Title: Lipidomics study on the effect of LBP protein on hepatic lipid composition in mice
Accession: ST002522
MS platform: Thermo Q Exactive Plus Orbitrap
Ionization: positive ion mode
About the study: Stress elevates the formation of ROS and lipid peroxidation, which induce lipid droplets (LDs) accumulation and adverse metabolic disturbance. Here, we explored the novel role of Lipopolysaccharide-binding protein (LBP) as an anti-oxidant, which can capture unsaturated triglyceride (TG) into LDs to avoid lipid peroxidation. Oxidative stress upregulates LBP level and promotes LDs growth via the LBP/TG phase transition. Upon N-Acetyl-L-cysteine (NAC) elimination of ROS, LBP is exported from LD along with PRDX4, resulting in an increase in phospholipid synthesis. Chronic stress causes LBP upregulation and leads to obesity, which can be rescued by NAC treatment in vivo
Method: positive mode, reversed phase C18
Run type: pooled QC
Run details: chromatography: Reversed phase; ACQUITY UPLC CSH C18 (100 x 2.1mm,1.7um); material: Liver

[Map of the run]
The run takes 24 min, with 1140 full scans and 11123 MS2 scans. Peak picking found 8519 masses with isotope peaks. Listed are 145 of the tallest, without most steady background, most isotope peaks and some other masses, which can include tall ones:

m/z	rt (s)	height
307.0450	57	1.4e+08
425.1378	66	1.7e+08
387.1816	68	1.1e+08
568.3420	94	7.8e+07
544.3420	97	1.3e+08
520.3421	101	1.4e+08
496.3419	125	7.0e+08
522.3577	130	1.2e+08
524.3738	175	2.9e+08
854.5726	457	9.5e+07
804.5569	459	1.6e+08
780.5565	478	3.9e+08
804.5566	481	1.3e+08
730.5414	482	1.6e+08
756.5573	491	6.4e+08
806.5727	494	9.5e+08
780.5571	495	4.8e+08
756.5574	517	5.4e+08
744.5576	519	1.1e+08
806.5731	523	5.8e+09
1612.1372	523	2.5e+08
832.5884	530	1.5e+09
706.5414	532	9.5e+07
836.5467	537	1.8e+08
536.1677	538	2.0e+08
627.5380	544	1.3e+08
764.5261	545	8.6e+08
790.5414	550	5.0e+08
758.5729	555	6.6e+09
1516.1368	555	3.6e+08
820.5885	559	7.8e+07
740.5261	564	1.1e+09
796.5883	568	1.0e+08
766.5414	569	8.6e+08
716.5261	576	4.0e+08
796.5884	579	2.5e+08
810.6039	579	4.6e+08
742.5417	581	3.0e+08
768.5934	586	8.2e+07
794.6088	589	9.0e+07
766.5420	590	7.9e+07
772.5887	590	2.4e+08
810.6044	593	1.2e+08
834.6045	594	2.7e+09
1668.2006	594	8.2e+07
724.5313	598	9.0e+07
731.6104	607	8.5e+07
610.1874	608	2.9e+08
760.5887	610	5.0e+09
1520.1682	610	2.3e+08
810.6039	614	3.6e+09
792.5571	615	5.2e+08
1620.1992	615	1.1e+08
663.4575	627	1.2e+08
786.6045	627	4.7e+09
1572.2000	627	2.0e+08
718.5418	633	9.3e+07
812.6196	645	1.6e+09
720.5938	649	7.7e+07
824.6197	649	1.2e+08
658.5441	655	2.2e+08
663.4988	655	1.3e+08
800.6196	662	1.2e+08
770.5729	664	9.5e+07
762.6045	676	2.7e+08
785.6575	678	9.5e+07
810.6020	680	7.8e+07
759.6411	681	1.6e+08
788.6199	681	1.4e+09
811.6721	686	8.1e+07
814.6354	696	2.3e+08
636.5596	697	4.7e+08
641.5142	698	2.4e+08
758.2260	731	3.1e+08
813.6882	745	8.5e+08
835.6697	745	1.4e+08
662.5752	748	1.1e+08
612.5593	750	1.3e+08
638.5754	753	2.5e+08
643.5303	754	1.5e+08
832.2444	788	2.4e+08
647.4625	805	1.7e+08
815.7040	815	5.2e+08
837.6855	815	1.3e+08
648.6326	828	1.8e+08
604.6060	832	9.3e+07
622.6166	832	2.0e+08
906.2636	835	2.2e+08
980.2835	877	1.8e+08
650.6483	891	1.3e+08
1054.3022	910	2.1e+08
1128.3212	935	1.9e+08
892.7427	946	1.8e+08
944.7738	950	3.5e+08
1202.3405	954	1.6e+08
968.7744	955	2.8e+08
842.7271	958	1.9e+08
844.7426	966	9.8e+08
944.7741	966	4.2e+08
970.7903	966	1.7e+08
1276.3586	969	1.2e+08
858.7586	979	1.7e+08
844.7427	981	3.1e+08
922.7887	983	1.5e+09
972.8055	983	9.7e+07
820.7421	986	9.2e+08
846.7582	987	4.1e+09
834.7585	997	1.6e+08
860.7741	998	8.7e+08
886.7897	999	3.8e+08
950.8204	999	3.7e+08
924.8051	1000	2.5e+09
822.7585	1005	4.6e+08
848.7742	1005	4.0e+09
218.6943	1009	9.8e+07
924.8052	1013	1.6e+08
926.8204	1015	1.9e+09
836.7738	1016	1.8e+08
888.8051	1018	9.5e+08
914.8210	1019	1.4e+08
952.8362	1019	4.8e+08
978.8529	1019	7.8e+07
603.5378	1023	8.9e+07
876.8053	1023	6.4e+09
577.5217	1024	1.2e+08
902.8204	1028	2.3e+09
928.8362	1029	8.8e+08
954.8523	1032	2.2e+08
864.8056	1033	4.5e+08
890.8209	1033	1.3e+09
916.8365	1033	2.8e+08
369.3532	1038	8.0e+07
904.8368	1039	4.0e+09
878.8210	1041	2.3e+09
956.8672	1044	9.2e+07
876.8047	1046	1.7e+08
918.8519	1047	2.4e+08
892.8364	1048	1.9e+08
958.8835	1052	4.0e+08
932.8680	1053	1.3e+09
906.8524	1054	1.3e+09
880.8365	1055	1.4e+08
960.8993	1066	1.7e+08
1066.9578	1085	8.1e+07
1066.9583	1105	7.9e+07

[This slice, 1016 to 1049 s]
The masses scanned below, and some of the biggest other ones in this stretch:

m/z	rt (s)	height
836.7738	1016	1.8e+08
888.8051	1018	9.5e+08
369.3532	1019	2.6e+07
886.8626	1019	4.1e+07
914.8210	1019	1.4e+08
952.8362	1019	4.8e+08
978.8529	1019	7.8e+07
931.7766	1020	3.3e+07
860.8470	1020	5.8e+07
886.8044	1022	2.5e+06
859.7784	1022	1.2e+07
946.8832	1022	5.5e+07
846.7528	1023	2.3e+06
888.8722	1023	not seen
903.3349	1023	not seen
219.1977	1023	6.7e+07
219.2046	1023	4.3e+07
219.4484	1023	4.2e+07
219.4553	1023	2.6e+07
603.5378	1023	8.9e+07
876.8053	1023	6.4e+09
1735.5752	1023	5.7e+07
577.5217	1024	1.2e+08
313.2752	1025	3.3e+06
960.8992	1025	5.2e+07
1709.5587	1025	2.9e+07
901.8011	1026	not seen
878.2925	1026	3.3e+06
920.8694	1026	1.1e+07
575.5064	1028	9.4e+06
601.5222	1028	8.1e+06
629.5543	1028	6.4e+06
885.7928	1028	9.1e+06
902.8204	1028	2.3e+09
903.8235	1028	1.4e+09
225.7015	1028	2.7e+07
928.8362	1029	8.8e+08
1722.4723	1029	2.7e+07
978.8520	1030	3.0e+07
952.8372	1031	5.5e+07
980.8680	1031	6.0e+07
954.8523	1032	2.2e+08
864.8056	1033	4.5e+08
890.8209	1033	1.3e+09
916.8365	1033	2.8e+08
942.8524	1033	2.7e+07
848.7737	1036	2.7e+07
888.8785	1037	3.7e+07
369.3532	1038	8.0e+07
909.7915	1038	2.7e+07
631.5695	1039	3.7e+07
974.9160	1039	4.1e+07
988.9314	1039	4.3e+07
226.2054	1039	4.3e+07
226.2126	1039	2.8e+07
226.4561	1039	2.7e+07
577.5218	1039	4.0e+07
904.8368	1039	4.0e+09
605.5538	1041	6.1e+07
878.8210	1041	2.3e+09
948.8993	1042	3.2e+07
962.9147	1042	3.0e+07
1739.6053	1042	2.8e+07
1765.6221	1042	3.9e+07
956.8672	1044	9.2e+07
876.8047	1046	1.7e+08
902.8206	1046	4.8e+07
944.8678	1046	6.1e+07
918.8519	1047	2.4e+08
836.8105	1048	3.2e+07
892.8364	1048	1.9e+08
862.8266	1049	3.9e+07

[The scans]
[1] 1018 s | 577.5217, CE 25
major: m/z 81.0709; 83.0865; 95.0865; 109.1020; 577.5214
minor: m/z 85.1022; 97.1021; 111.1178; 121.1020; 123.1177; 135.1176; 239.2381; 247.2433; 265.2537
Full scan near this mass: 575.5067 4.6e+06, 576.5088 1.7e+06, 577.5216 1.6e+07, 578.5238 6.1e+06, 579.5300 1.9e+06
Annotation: Composition C37H69O4+; not identified further. Class: Glycerolipids.
Fragment ions: m/z 81.0709 C6H9+; m/z 83.0865 C6H11+; m/z 85.1022 C6H13+; m/z 95.0865 C7H11+; m/z 97.1021 C7H13+; m/z 109.1020 C8H13+; m/z 111.1178 C8H15+; m/z 121.1020 C9H13+; m/z 123.1177 C9H15+; m/z 135.1176 C10H15+; m/z 239.2381 C16H31O+; m/z 247.2433 C18H31+; m/z 577.5214 C37H69O4+ precursor

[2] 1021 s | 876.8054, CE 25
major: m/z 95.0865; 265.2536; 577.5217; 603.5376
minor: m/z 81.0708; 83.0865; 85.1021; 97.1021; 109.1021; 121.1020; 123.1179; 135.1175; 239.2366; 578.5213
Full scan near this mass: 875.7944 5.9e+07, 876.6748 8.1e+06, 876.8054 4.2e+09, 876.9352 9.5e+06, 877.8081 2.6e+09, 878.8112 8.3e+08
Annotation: triacylglycerol; TG 52:2; C55H102O6; [M+NH4]+.
Fragment ions: m/z 81.0708 C6H9+; m/z 83.0865 C6H11+; m/z 95.0865 C7H11+; m/z 97.1021 C7H13+; m/z 109.1021 C8H13+; m/z 121.1020 C9H13+; m/z 135.1175 C10H15+; m/z 577.5217 C37H69O4+; m/z 603.5376 C39H71O4+

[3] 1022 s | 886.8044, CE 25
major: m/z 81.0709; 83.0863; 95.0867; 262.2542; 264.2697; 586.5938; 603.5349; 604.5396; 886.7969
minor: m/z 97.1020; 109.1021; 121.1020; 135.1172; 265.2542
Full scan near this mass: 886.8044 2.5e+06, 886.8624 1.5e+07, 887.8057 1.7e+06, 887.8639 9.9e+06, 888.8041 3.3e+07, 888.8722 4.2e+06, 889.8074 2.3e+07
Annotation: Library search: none. No formula scored well. Low-mass fragments fit 121.1020 C9H13+, 109.1021 C8H13+, 97.1020 C7H13+, 95.0867 C7H11+, 83.0863 C6H11+, 81.0709 C6H9+. The spectrum may be mixed.

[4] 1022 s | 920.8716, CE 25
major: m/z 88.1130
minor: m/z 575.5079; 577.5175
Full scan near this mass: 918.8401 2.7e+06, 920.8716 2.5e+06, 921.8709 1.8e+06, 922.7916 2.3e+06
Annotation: Tentative composition C58H114NO6+.

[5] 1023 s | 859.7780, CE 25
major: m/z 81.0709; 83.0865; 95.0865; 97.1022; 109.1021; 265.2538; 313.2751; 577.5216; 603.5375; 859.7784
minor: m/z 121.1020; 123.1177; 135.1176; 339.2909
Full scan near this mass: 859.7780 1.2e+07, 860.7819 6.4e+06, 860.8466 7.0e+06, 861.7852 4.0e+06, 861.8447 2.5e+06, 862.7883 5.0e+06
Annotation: Appears at about the same time as scan 2, and the two masses fit one molecule, C55H102O6, as [M+NH4]+ there and [M+H]+ here. That would make the ion C55H103O6+.
Fragment ions: m/z 81.0709 C6H9+; m/z 83.0865 C6H11+; m/z 95.0865 C7H11+; m/z 97.1022 C7H13+; m/z 109.1021 C8H13+; m/z 121.1020 C9H13+; m/z 123.1177 C9H15+; m/z 135.1176 C10H15+; m/z 265.2538 C18H33O+; m/z 339.2909 C21H39O3+; m/z 577.5216 C37H69O4+; m/z 603.5375 C39H71O4+; m/z 859.7784 C55H103O6+ precursor

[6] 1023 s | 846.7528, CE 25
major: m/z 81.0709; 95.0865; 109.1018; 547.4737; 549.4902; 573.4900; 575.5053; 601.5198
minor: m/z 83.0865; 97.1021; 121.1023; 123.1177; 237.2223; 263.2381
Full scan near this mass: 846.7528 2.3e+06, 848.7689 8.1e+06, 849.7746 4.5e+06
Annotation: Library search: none. No formula scored well. Low-mass fragments fit 123.1177 C9H15+, 121.1023 C9H13+, 109.1018 C8H13+, 97.1021 C7H13+, 95.0865 C7H11+, 83.0865 C6H11+, 81.0709 C6H9+.

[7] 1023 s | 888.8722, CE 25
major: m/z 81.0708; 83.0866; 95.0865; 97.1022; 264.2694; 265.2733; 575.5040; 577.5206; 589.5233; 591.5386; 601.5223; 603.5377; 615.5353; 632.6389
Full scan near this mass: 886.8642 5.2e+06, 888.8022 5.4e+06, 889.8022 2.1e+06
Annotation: Tentative composition C58H112NO4+. What was isolated is the M+2 isotope of that ion.

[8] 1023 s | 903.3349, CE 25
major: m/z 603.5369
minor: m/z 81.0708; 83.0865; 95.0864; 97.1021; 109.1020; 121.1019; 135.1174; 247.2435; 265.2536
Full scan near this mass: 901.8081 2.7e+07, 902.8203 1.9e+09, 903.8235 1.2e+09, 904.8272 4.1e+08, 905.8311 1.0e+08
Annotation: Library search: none. No formula scored well. Low-mass fragments fit 135.1174 C10H15+, 95.0864 C7H11+, 83.0865 C6H11+, 81.0708 C6H9+.

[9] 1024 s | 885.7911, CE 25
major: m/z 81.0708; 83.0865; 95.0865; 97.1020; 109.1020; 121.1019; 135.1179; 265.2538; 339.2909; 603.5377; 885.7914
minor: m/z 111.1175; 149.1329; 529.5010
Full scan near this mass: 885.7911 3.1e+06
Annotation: C57H104O6, [M+H]+: TG 54:3 or an isomer (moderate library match). Belongs to triacylglycerol.
Fragment ions: m/z 81.0708 C6H9+; m/z 83.0865 C6H11+; m/z 95.0865 C7H11+; m/z 97.1020 C7H13+; m/z 109.1020 C8H13+; m/z 111.1175 C8H15+; m/z 121.1019 C9H13+; m/z 135.1179 C10H15+; m/z 149.1329 C11H17+; m/z 265.2538 C18H33O+; m/z 339.2909 C21H39O3+; m/z 603.5377 C39H71O4+; m/z 885.7914 C57H105O6+ precursor

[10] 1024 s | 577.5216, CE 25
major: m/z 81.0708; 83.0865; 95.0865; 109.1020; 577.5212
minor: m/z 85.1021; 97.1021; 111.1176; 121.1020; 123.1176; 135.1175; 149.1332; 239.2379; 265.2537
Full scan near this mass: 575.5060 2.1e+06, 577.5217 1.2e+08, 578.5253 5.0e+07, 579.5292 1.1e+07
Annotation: Elutes with scan 2, whose fragments include this mass, so it may be a piece formed before the scan. From this scan alone: Composition C37H69O4+; not identified further. Class: Glycerolipids.
Fragment ions: m/z 81.0708 C6H9+; m/z 83.0865 C6H11+; m/z 85.1021 C6H13+; m/z 95.0865 C7H11+; m/z 97.1021 C7H13+; m/z 109.1020 C8H13+; m/z 111.1176 C8H15+; m/z 121.1020 C9H13+; m/z 123.1176 C9H15+; m/z 135.1175 C10H15+; m/z 149.1332 C11H17+; m/z 577.5212 C37H69O4+ precursor

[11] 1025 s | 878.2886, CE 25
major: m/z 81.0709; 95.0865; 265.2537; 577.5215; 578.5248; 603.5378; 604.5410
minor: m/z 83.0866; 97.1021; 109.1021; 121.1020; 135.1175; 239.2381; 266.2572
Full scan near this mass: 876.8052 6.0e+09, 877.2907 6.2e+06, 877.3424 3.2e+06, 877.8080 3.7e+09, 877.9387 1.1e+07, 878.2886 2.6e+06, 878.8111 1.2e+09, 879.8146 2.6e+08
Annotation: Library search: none. No formula scored well. Low-mass fragments fit 135.1175 C10H15+, 121.1020 C9H13+, 109.1021 C8H13+, 97.1021 C7H13+, 95.0865 C7H11+, 83.0866 C6H11+, 81.0709 C6H9+. The spectrum may be mixed.

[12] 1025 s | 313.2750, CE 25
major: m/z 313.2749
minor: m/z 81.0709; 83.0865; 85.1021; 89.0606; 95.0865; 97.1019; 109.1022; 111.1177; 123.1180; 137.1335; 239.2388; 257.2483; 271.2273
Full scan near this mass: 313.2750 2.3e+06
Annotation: Composition C19H37O3+; not identified further. Possibly formed in the source.
Fragment ions: m/z 81.0709 C6H9+; m/z 83.0865 C6H11+; m/z 85.1021 C6H13+; m/z 95.0865 C7H11+; m/z 97.1019 C7H13+; m/z 109.1022 C8H13+; m/z 111.1177 C8H15+; m/z 123.1180 C9H15+; m/z 137.1335 C10H17+; m/z 239.2388 C16H31O+ loss of C3H6O2; m/z 313.2749 C19H37O3+ precursor

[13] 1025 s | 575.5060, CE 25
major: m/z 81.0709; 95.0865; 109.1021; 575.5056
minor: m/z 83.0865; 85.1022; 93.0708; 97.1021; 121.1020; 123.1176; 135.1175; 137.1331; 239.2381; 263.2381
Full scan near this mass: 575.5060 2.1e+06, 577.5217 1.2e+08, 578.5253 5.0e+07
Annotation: Composition C37H67O4+; not identified further. Class: Glycerolipids.
Fragment ions: m/z 81.0709 C6H9+; m/z 83.0865 C6H11+; m/z 85.1022 C6H13+; m/z 93.0708 C7H9+; m/z 95.0865 C7H11+; m/z 97.1021 C7H13+; m/z 109.1021 C8H13+; m/z 121.1020 C9H13+; m/z 123.1176 C9H15+; m/z 135.1175 C10H15+; m/z 137.1331 C10H17+; m/z 239.2381 C16H31O+; m/z 263.2381 C18H31O+; m/z 575.5056 C37H67O4+ precursor

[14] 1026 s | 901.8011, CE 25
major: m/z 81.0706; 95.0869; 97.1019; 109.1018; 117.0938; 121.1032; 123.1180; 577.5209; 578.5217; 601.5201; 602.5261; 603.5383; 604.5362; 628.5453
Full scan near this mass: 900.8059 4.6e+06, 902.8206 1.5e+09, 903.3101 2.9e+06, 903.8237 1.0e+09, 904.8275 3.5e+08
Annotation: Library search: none. No formula scored well. Low-mass fragments fit 123.1180 C9H15+, 109.1018 C8H13+, 97.1019 C7H13+, 95.0869 C7H11+, 81.0706 C6H9+.

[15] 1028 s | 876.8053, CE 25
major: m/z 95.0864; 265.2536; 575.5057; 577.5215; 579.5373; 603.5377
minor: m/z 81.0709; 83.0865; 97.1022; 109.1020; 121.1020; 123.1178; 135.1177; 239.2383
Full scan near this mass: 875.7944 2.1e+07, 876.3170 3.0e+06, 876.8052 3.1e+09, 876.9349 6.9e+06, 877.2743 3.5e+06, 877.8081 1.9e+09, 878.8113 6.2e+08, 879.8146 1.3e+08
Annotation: Level 3: TG 52:2 | C55H102O6 | [M+NH4]+.
Fragment ions: m/z 81.0709 C6H9+; m/z 83.0865 C6H11+; m/z 95.0864 C7H11+; m/z 97.1022 C7H13+; m/z 109.1020 C8H13+; m/z 121.1020 C9H13+; m/z 123.1178 C9H15+; m/z 135.1177 C10H15+; m/z 239.2383 C16H31O+; m/z 577.5215 C37H69O4+; m/z 579.5373 C37H71O4+; m/z 603.5377 C39H71O4+

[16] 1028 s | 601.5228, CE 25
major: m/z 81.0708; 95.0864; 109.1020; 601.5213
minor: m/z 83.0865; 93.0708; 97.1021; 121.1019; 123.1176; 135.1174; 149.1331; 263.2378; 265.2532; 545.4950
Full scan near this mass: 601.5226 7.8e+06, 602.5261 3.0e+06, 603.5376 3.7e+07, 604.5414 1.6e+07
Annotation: Ion C39H69O4+, likely [M+H-H2O]+ of C39H70O5; structure open. Class: Glycerolipids.
Fragment ions: m/z 81.0708 C6H9+; m/z 83.0865 C6H11+; m/z 93.0708 C7H9+; m/z 95.0864 C7H11+; m/z 97.1021 C7H13+; m/z 109.1020 C8H13+; m/z 121.1019 C9H13+; m/z 123.1176 C9H15+; m/z 135.1174 C10H15+; m/z 149.1331 C11H17+; m/z 601.5213 C39H69O4+ precursor

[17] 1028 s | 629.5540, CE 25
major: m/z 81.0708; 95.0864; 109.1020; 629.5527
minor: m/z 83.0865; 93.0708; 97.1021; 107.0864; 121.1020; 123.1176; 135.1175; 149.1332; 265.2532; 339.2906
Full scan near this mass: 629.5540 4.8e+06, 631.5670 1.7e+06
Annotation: Tentative composition C41H73O4+.
Fragment ions: m/z 81.0708 C6H9+; m/z 83.0865 C6H11+; m/z 93.0708 C7H9+; m/z 95.0864 C7H11+; m/z 97.1021 C7H13+; m/z 107.0864 C8H11+; m/z 109.1020 C8H13+; m/z 121.1020 C9H13+; m/z 123.1176 C9H15+; m/z 135.1175 C10H15+; m/z 149.1332 C11H17+; m/z 629.5527 C41H73O4+ precursor

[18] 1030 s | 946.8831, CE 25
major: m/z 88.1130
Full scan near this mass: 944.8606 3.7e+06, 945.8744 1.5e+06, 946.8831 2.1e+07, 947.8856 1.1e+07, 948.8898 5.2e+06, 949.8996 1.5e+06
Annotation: Composition C60H116NO6+; not identified further. Class: Glycerolipids.

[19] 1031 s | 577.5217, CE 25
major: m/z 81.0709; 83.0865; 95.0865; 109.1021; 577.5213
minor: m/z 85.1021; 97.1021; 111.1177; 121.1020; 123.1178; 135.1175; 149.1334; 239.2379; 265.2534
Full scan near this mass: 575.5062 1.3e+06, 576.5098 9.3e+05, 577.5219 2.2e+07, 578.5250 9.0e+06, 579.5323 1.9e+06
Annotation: Elutes with scan 2, which has this ion among its fragments, so it may be a piece formed before the scan. Without that clue: Composition C37H69O4+; not identified further. Class: Glycerolipids.
Fragment ions: m/z 81.0709 C6H9+; m/z 83.0865 C6H11+; m/z 85.1021 C6H13+; m/z 95.0865 C7H11+; m/z 97.1021 C7H13+; m/z 109.1021 C8H13+; m/z 111.1177 C8H15+; m/z 121.1020 C9H13+; m/z 123.1178 C9H15+; m/z 135.1175 C10H15+; m/z 149.1334 C11H17+; m/z 577.5213 C37H69O4+ precursor

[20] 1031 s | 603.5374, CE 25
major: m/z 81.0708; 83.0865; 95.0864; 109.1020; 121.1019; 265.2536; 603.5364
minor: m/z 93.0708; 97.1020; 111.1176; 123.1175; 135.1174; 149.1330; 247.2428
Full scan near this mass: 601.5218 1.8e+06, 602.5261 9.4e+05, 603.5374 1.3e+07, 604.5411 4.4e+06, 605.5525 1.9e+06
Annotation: Appears at about the same time as scan 2, which has this ion among its fragments, so it may be a piece broken off in the ion source. Without that clue: Ion C39H71O4+, likely [M+H-H2O]+ of C39H72O5; structure open. Class: Glycerolipids.
Fragment ions: m/z 81.0708 C6H9+; m/z 83.0865 C6H11+; m/z 93.0708 C7H9+; m/z 95.0864 C7H11+; m/z 97.1020 C7H13+; m/z 109.1020 C8H13+; m/z 111.1176 C8H15+; m/z 121.1019 C9H13+; m/z 123.1175 C9H15+; m/z 135.1174 C10H15+; m/z 149.1330 C11H17+; m/z 603.5364 C39H71O4+ precursor

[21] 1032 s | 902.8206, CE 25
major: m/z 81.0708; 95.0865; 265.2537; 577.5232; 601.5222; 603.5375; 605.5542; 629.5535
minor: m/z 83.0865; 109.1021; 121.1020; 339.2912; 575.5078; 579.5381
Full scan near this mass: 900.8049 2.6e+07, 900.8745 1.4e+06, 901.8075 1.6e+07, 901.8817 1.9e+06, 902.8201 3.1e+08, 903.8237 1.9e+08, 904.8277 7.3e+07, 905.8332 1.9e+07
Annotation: Appears at about the same time as scan 9, and the two masses fit one molecule, C57H104O6, as [M+H]+ there and [M+NH4]+ here. triacylglycerol; TG 54:3; C57H104O6; [M+NH4]+.
Fragment ions: m/z 81.0708 C6H9+; m/z 83.0865 C6H11+; m/z 95.0865 C7H11+; m/z 109.1021 C8H13+; m/z 121.1020 C9H13+; m/z 339.2912 C21H39O3+; m/z 575.5078 C37H67O4+; m/z 577.5232 C37H69O4+; m/z 579.5381 C37H71O4+; m/z 601.5222 C39H69O4+; m/z 603.5375 C39H71O4+; m/z 605.5542 C39H73O4+; m/z 629.5535 C41H73O4+

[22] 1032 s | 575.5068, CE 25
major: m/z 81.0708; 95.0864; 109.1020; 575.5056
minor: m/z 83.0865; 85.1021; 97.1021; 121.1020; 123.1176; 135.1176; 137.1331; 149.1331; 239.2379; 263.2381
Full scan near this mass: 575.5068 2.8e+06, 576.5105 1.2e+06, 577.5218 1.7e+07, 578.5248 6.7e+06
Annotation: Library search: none. No formula scored well. Low-mass fragments fit 149.1331 C11H17+, 137.1331 C10H17+, 135.1176 C10H15+, 123.1176 C9H15+, 121.1020 C9H13+, 109.1020 C8H13+, 97.1021 C7H13+, 95.0864 C7H11+, 85.1021 C6H13+, 83.0865 C6H11+, 81.0708 C6H9+.

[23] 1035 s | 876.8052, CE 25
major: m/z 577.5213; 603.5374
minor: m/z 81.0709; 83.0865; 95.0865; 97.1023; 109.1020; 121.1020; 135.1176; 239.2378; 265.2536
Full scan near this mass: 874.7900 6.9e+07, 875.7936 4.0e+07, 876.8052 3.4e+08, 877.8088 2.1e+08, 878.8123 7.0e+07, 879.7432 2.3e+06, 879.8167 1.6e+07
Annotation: [M+NH4]+ of TG 52:2, C55H102O6 (rule-based lipid annotation).
Fragment ions: m/z 81.0709 C6H9+; m/z 83.0865 C6H11+; m/z 95.0865 C7H11+; m/z 109.1020 C8H13+; m/z 603.5374 C39H71O4+

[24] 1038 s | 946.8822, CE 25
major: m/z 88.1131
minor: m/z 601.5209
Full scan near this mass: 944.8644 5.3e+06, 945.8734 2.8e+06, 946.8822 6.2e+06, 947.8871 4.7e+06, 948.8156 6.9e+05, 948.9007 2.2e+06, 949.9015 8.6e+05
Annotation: Tentative composition C60H116NO6+. Class: Glycerolipids. A better scan would help confirm this.

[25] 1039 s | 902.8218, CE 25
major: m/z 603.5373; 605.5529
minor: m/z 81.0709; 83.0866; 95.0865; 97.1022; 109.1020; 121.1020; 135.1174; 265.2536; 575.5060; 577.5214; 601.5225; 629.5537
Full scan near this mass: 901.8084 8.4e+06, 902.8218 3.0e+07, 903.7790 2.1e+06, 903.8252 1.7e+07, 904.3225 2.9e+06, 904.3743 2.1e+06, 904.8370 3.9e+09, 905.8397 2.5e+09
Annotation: This mass peaks at the same time as that of scan 9, and together they fit one molecule, C57H104O6, as [M+H]+ there and [M+NH4]+ here. Level 3: TG 54:3 | C57H104O6 | [M+NH4]+.
Fragment ions: m/z 81.0709 C6H9+; m/z 83.0866 C6H11+; m/z 95.0865 C7H11+; m/z 97.1022 C7H13+; m/z 109.1020 C8H13+; m/z 135.1174 C10H15+; m/z 575.5060 C37H67O4+; m/z 601.5225 C39H69O4+; m/z 603.5373 C39H71O4+; m/z 629.5537 C41H73O4+

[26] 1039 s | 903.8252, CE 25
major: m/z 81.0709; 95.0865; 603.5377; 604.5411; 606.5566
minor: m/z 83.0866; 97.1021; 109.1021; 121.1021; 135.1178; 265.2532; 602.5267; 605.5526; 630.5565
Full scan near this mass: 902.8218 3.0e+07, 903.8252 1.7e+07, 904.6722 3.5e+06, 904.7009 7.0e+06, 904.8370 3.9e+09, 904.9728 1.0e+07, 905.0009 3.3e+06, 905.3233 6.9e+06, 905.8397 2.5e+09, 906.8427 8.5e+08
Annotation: Composition C57H108NO6+; not identified further. What was isolated is the M+1 isotope of that ion.

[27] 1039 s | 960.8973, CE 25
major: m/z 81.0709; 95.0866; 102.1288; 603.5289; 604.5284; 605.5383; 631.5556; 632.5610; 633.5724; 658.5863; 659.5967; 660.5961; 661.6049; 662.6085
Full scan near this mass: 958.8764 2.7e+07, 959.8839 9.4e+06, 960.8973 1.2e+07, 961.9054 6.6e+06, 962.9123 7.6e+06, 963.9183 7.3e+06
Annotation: Tentative composition C61H118NO6+.
Fragment ions: m/z 81.0709 C6H9+; m/z 95.0866 C7H11+; m/z 603.5289 C38H69NO4+•; m/z 633.5724 C40H75NO4+•; m/z 660.5961 C42H78NO4+; m/z 661.6049 C42H79NO4+•

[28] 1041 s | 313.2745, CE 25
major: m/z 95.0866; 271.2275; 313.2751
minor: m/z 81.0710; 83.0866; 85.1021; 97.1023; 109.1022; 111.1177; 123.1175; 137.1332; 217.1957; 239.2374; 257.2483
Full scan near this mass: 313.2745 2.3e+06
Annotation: Composition C19H37O3+; not identified further. Possibly formed in the source.
Fragment ions: m/z 81.0710 C6H9+; m/z 83.0866 C6H11+; m/z 85.1021 C6H13+; m/z 95.0866 C7H11+; m/z 97.1023 C7H13+; m/z 109.1022 C8H13+; m/z 111.1177 C8H15+; m/z 123.1175 C9H15+; m/z 137.1332 C10H17+; m/z 313.2751 C19H37O3+ precursor

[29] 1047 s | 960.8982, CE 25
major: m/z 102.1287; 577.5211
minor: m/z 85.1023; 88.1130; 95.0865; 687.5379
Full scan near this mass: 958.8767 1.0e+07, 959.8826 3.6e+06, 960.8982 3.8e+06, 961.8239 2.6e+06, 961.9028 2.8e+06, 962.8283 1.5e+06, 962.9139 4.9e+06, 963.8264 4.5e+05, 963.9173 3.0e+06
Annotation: Tentative composition C61H118NO6+.
Fragment ions: m/z 85.1023 C6H13+

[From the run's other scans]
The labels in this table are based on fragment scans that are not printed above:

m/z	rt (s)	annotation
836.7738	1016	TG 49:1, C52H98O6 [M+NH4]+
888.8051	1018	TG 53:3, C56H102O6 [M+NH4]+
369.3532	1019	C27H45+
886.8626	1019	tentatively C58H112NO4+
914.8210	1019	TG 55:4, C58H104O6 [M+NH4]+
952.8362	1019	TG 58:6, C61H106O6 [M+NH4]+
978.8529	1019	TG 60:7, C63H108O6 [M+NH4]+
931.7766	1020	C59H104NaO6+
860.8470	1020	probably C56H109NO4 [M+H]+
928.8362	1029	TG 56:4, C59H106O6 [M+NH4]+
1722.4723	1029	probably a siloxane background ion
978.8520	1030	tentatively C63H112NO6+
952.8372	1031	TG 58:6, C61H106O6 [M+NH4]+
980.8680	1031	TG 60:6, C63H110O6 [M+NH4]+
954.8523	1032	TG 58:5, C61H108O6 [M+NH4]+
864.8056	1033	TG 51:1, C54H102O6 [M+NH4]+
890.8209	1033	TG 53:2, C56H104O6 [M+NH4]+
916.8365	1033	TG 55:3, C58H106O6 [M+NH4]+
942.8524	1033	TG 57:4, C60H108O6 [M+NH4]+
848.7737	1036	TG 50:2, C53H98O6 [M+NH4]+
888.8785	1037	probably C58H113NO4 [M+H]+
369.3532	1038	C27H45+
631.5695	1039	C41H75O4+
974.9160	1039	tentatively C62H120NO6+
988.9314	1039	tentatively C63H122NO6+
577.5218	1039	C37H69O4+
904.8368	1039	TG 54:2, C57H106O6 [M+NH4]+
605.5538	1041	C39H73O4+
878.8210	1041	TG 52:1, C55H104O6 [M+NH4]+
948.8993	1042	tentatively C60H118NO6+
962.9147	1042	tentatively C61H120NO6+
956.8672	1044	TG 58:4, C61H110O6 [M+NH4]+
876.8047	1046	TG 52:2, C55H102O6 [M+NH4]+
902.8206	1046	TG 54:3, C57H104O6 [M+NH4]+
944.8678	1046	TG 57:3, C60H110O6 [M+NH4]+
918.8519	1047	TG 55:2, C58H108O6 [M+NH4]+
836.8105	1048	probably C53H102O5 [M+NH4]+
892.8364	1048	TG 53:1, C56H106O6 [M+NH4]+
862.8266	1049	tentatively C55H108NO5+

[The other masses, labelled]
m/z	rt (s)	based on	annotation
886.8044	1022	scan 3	unknown
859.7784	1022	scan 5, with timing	probably [M+H]+ of the molecule that gives 876.8053 (TG 52:2)
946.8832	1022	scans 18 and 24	C60H116NO6+
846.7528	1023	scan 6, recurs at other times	unknown (perhaps background, or a peak's tail)
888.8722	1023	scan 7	perhaps an isotope peak of C58H112NO4+ (not in the survey scan, so doubtful)
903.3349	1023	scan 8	unknown
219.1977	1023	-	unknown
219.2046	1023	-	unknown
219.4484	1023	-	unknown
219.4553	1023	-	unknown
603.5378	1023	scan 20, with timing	C39H71O4+, probably an in-source fragment of the molecule that gives 876.8053 (TG 52:2)
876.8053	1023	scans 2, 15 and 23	TG 52:2, C55H102O6 [M+NH4]+
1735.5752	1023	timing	probably [2M+NH4]+ of the molecule that gives 876.8053 (TG 52:2)
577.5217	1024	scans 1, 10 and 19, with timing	C37H69O4+, probably an in-source fragment of the molecule that gives 876.8053 (TG 52:2)
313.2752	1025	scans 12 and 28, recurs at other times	C19H37O3+ (perhaps background, or a peak's tail)
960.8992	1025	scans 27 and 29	tentatively C61H118NO6+
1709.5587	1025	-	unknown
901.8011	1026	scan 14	unknown
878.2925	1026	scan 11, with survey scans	probably an isotope peak of 877.9646
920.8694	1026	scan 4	tentatively C58H114NO6+
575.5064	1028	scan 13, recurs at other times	C37H67O4+ (perhaps background, or a peak's tail)
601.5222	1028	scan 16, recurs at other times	probably C39H70O5 [M+H-H2O]+ (perhaps background, or a peak's tail)
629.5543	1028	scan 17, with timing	C41H73O4+, probably an in-source fragment of the molecule that gives 902.8204 (TG 54:3)
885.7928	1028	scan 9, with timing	probably [M+H]+ of the molecule that gives 902.8204 (TG 54:3)
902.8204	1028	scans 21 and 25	TG 54:3, C57H104O6 [M+NH4]+
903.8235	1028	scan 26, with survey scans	probably an isotope peak of 902.8204
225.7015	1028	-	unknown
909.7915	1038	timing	probably [M+Na]+ of the molecule that gives 904.8368 (TG 54:2)
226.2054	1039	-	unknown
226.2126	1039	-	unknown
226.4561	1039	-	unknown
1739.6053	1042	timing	probably [2M+NH4]+ of the molecule that gives 878.8210 (TG 52:1)
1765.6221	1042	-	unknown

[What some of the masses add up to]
- At 1023 s, 5 masses probably come from one molecule, TG 52:2 (C55H102O6): 876.8053 [M+NH4]+, 859.7784 [M+H]+, 1735.5752 [2M+NH4]+, 577.5217 fragment and 603.5378 fragment.
- At 1028 s, 3 masses probably come from one molecule, TG 54:3 (C57H104O6): 902.8204 [M+NH4]+, 885.7928 [M+H]+ and 629.5543 fragment.
- At 1039 s, 2 masses probably come from one molecule, TG 54:2 (C57H106O6): 904.8368 [M+NH4]+ and 909.7915 [M+Na]+.
- At 1041 s, 2 masses probably come from one molecule, TG 52:1 (C55H104O6): 878.8210 [M+NH4]+ and 1739.6053 [2M+NH4]+.